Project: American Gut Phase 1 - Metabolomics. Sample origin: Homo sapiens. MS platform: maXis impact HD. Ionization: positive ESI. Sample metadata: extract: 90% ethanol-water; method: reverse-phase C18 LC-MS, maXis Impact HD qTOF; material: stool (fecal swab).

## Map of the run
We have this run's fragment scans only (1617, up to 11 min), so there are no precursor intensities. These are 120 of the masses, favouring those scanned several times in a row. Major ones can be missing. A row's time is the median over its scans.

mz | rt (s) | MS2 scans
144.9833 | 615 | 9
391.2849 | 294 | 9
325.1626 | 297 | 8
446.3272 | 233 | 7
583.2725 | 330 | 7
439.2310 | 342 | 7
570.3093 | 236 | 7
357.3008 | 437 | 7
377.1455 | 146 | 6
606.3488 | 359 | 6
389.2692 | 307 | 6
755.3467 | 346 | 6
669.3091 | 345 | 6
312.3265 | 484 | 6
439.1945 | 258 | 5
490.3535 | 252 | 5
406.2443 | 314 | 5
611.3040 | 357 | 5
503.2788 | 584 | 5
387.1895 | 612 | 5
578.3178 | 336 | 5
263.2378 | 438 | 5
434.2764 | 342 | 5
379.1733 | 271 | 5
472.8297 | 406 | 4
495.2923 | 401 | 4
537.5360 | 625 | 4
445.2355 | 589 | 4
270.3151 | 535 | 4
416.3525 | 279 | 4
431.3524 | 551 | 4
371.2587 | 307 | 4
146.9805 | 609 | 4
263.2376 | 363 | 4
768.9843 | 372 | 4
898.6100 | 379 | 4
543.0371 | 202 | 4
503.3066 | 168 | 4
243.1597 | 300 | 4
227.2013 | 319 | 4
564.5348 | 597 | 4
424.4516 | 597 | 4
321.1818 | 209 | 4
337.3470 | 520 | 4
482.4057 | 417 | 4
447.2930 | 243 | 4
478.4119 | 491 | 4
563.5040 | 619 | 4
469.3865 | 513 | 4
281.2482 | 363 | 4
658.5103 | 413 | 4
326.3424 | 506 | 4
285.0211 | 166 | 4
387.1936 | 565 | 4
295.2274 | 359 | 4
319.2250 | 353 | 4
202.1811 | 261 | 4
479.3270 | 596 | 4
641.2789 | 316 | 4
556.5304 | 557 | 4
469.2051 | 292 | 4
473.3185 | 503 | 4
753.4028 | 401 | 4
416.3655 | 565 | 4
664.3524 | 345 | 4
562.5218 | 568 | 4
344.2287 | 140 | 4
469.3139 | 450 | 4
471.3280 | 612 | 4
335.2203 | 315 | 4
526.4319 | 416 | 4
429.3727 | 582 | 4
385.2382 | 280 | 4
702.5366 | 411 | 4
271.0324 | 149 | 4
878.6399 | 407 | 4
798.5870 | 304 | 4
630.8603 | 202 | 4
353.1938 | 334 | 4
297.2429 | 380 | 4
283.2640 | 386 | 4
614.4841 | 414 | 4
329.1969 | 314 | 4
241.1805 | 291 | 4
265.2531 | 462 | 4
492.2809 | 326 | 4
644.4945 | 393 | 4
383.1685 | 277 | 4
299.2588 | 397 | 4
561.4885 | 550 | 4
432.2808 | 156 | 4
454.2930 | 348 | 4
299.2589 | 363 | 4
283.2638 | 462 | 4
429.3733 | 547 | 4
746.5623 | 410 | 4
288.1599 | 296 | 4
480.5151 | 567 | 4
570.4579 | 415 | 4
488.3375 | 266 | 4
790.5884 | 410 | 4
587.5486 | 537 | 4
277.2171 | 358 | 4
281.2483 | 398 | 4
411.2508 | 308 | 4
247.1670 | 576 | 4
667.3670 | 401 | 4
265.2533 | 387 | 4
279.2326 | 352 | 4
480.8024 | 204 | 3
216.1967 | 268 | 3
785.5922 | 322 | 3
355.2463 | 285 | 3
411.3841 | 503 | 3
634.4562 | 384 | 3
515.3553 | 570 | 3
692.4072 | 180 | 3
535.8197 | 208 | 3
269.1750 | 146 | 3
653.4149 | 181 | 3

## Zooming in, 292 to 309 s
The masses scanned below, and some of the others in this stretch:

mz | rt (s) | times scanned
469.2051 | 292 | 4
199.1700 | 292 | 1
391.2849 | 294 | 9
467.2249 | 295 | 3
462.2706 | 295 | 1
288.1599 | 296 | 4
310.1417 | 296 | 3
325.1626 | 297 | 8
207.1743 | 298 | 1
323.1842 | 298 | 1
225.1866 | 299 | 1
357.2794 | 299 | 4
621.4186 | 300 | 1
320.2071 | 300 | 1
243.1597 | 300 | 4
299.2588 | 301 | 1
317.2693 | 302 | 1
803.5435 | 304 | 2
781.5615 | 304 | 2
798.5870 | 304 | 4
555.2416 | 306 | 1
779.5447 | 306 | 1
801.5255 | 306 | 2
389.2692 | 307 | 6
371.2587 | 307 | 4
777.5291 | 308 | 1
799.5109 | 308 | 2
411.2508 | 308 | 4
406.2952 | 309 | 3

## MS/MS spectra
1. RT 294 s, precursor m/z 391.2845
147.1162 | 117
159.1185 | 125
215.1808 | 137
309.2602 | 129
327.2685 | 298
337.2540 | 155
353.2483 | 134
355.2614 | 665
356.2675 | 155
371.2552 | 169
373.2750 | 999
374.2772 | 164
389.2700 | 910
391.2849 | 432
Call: Ion formula C24H39O4+; adduct and structure open.

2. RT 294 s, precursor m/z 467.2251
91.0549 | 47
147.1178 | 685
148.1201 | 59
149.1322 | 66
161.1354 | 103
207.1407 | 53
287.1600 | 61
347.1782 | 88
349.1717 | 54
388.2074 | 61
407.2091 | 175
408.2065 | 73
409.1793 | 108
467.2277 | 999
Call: Ion formula probably C22H36NaO9+. A better scan would help confirm this.
Assigned peaks:
- 467.2277: C22H36NaO9+ (precursor)
- 407.2091: C22H31O7+
- 147.1178: C11H15+
- 91.0549: C7H7+

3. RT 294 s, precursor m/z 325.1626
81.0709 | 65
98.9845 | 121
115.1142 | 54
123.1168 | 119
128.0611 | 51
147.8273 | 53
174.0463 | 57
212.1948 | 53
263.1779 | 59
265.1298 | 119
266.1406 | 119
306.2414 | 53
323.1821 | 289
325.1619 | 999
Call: Low-mass fragments fit 81.0709 C6H9+. Formula: undetermined. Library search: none.

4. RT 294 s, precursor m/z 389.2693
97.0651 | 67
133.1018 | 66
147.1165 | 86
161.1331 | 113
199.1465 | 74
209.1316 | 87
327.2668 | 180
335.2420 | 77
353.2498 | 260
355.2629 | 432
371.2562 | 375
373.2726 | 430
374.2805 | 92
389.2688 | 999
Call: Ion formula C24H37O4+; adduct and structure open. A better scan would help confirm this.

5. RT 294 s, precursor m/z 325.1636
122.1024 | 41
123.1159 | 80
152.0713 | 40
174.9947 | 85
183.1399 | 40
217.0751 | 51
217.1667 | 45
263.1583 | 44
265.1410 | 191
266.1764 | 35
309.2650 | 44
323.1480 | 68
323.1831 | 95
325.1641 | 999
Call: Ion formula probably C15H26NaO6+. A better scan would help confirm this.

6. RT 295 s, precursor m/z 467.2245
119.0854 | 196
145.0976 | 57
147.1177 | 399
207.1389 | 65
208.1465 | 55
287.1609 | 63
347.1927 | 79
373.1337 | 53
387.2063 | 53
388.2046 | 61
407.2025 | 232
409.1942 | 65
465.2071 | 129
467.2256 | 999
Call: Ion formula probably C22H36NaO9+. A better scan would help confirm this.

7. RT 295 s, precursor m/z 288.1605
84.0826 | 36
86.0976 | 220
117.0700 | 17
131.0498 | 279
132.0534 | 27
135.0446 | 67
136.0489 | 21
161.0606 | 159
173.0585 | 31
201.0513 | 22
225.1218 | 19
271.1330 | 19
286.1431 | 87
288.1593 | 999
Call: Tentative formulas, best first: C17H22NO3+ 0.84. The first would be C17H21NO3 as [M+H]+. Under C17H22NO3+: assigned ions: 161.0606 C10H9O2+, 135.0446 C8H7O2+, 131.0498 C9H7O+, 117.0700 C9H9+, 86.0976 C5H12N+. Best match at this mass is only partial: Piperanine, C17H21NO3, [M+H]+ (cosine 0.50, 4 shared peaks).

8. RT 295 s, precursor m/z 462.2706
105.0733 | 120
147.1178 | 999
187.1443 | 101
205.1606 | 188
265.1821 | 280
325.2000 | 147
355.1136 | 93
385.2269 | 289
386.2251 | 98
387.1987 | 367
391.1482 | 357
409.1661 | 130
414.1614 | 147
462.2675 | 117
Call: Ion formula C22H40NO9+; adduct and structure open. A better scan would help confirm this.

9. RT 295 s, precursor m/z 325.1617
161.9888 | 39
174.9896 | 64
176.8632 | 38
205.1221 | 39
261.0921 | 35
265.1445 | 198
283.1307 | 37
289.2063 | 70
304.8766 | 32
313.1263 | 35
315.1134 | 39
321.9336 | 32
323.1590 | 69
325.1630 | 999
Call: Ion formula probably C15H26NaO6+. A better scan would help confirm this.

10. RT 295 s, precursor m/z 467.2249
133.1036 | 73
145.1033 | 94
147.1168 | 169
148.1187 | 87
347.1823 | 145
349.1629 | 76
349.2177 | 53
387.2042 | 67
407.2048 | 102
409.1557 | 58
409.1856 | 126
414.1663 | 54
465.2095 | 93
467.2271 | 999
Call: Ion formula probably C22H36NaO9+. A better scan would help confirm this.

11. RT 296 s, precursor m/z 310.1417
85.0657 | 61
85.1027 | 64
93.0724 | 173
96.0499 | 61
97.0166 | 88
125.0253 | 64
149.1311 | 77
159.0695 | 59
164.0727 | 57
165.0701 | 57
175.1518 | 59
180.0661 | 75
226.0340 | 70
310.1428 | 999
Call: Ion formula C17H21NNaO3+; adduct and structure open. Another ion of the same compound would help confirm this.

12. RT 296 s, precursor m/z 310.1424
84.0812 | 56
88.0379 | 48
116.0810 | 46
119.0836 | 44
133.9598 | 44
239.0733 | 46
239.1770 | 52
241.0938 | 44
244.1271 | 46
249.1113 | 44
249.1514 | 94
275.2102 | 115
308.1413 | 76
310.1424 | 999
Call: Ion formula probably C17H21NNaO3+. Another ion of the same compound would help confirm this.

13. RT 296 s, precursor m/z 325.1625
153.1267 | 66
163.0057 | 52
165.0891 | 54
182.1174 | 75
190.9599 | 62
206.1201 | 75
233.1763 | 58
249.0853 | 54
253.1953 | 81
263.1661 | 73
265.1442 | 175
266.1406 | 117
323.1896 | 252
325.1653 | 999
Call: Ion formula probably C15H26NaO6+. A better scan would help confirm this.

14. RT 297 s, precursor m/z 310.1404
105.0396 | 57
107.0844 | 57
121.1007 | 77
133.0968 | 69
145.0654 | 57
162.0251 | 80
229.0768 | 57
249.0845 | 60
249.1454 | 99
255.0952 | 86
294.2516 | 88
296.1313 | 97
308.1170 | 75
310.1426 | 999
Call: Ion formula probably C17H21NNaO3+. Another ion of the same compound would help confirm this.

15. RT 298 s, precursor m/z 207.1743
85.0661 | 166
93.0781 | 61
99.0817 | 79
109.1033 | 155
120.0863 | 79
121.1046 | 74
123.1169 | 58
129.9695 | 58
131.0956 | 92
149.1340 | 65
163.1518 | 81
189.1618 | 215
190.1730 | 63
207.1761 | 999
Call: Likely formula C14H22O ([M+H]+, ion C14H23O+).

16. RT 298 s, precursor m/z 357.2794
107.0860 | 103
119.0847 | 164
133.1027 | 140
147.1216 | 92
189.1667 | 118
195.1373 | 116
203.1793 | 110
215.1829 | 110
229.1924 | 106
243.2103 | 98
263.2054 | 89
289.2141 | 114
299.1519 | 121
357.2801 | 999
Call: Ion formula C24H37O2+; adduct and structure open.

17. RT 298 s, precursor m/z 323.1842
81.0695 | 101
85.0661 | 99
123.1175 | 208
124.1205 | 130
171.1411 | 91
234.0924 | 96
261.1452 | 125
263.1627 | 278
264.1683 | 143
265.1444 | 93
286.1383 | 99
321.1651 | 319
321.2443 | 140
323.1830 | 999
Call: Low-mass fragments fit 123.1175 C9H15+, 85.0661 C5H9O+. Formula: undetermined. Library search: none.

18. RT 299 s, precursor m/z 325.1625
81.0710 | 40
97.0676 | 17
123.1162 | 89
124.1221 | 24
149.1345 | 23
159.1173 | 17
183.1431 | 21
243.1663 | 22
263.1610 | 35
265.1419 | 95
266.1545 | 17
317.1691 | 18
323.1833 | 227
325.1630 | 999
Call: Ion formula probably C15H26NaO6+. A better scan would help confirm this.

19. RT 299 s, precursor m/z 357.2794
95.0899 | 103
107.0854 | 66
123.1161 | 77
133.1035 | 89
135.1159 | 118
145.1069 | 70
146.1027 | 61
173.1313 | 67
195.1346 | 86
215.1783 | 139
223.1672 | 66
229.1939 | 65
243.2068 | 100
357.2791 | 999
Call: Ion formula probably C24H37O2+.

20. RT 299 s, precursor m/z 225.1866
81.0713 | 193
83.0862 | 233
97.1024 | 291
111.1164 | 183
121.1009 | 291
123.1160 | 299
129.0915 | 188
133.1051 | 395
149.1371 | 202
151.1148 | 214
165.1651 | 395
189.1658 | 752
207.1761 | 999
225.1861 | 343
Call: Likely formula C14H24O2 ([M+H]+, ion C14H25O2+).
Assigned peaks:
- 225.1861: C14H25O2+ (precursor)
- 207.1761: C14H23O+ (H2O lost)
- 189.1658: C14H21+ (2 H2O lost)
- 165.1651: C12H21+ (C2H4O2 lost)
- 129.0915: C7H13O2+ (C7H12 lost)
- 97.1024: C7H13+
- 83.0862: C6H11+
- 81.0713: C6H9+

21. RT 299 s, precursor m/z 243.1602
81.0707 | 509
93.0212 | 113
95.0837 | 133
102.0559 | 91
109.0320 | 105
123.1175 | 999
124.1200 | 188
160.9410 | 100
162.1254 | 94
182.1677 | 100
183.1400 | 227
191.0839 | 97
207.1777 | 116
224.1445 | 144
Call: Likely formula C13H22O4 ([M+H]+, ion C13H23O4+). A better scan would help confirm this.
Assigned peaks:
- 183.1400: C11H19O2+ (C2H4O2 lost)
- 123.1175: C9H15+
- 81.0707: C6H9+

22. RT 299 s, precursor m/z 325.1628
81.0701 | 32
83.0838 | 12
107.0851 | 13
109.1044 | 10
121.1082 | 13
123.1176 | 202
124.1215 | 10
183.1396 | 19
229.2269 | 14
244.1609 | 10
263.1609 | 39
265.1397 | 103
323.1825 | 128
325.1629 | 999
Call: Ion formula probably C15H26NaO6+. A better scan would help confirm this.

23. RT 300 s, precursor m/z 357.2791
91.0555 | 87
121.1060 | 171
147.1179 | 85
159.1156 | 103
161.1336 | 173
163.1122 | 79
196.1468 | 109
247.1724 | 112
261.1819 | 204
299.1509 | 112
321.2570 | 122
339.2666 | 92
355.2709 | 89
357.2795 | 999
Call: Ion formula C24H37O2+; adduct and structure open.

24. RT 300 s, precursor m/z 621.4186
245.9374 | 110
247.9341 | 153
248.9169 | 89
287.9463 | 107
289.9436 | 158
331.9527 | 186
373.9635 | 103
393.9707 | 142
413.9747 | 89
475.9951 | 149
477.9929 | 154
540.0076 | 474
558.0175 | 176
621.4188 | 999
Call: Ion formula probably C30H62NaO11+. Another ion of the same compound would help confirm this. Much of the strong signal is not assigned to this ion.

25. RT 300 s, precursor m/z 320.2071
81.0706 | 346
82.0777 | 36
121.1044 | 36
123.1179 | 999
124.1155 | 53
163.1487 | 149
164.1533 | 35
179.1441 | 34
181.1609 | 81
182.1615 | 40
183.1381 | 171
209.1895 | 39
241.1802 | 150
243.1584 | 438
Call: Ion formula probably C15H30NO6+. Another ion of the same compound would help confirm this.
Assigned peaks:
- 241.1802: C14H25O3+ (CH5NO3 lost)
- 163.1487: C12H19+
- 123.1179: C9H15+
- 81.0706: C6H9+

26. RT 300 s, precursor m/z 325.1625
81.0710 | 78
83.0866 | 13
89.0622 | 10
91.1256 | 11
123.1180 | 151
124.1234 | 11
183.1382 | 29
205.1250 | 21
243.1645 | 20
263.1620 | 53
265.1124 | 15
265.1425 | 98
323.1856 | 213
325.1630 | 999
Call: Ion formula probably C15H26NaO6+. A better scan would help confirm this.
Assigned peaks:
- 325.1630: C15H26NaO6+ (precursor)
- 265.1425: C13H22NaO4+ (C2H4O2 lost)
- 123.1180: C9H15+
- 83.0866: C6H11+
- 81.0710: C6H9+

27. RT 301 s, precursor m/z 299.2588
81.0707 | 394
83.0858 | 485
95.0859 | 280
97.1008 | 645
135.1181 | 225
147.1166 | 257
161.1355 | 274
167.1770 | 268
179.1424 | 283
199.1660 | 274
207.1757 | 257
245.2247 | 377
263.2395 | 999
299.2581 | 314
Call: Ion formula C18H35O3+; adduct and structure open.

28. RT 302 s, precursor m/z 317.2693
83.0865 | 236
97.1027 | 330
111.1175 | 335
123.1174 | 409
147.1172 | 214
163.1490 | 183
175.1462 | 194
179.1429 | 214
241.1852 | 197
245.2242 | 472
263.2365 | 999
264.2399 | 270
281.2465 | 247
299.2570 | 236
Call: Ion formula C18H37O4+; adduct and structure open. Another ion of the same compound would help confirm this.

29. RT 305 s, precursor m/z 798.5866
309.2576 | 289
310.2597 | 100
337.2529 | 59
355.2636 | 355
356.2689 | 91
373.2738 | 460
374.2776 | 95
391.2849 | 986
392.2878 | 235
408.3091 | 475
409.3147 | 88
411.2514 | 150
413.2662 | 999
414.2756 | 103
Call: Ion formula probably C48H80NO8+. Another ion of the same compound would help confirm this.

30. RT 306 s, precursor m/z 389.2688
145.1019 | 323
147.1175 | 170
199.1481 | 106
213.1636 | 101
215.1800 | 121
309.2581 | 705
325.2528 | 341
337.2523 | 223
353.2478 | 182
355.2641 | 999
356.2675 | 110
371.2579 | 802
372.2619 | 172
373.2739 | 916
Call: Ion formula C24H37O4+; adduct and structure open. A better scan would help confirm this.

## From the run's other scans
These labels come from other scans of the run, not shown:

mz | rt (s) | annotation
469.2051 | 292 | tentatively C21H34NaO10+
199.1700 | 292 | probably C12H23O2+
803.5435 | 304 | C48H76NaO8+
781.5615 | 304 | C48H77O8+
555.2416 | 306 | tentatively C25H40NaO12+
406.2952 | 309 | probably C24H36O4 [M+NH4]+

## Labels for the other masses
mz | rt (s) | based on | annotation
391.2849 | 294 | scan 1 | probably C24H39O4+
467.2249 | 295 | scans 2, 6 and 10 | tentatively C22H36NaO9+
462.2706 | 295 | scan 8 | probably C22H40NO9+
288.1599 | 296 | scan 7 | unknown
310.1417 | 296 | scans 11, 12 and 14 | probably C17H21NNaO3+
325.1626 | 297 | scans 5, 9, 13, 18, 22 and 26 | tentatively C15H26NaO6+
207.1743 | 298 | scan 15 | probably C14H22O [M+H]+
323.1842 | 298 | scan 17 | unknown
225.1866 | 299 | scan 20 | probably C14H24O2 [M+H]+
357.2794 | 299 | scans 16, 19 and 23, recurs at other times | probably C24H37O2+ (perhaps background, or a peak's tail)
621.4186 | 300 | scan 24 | tentatively C30H62NaO11+ (the spectrum may be mixed)
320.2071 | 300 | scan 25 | tentatively C15H30NO6+
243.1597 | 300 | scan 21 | probably C13H22O4 [M+H]+
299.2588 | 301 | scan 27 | probably C18H35O3+
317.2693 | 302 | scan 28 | probably C18H37O4+
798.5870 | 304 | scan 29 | tentatively C48H80NO8+
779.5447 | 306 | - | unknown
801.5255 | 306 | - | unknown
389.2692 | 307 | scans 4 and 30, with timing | probably [M+H]+ of the molecule that gives 406.2952 (C24H36O4)
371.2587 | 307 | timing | probably [M+H-H2O]+ of the molecule that gives 406.2952 (C24H36O4)
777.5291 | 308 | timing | probably [2M+H]+ of the molecule that gives 406.2952 (C24H36O4)
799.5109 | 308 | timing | probably [2M+Na]+ of the molecule that gives 406.2952 (C24H36O4)
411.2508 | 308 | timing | probably [M+Na]+ of the molecule that gives 406.2952 (C24H36O4)

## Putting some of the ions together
- At 309 s, 6 masses probably come from one molecule, C24H36O4: 406.2952 [M+NH4]+, 389.2692 [M+H]+, 411.2508 [M+Na]+, 371.2587 [M+H-H2O]+, 777.5291 [2M+H]+ and 799.5109 [2M+Na]+.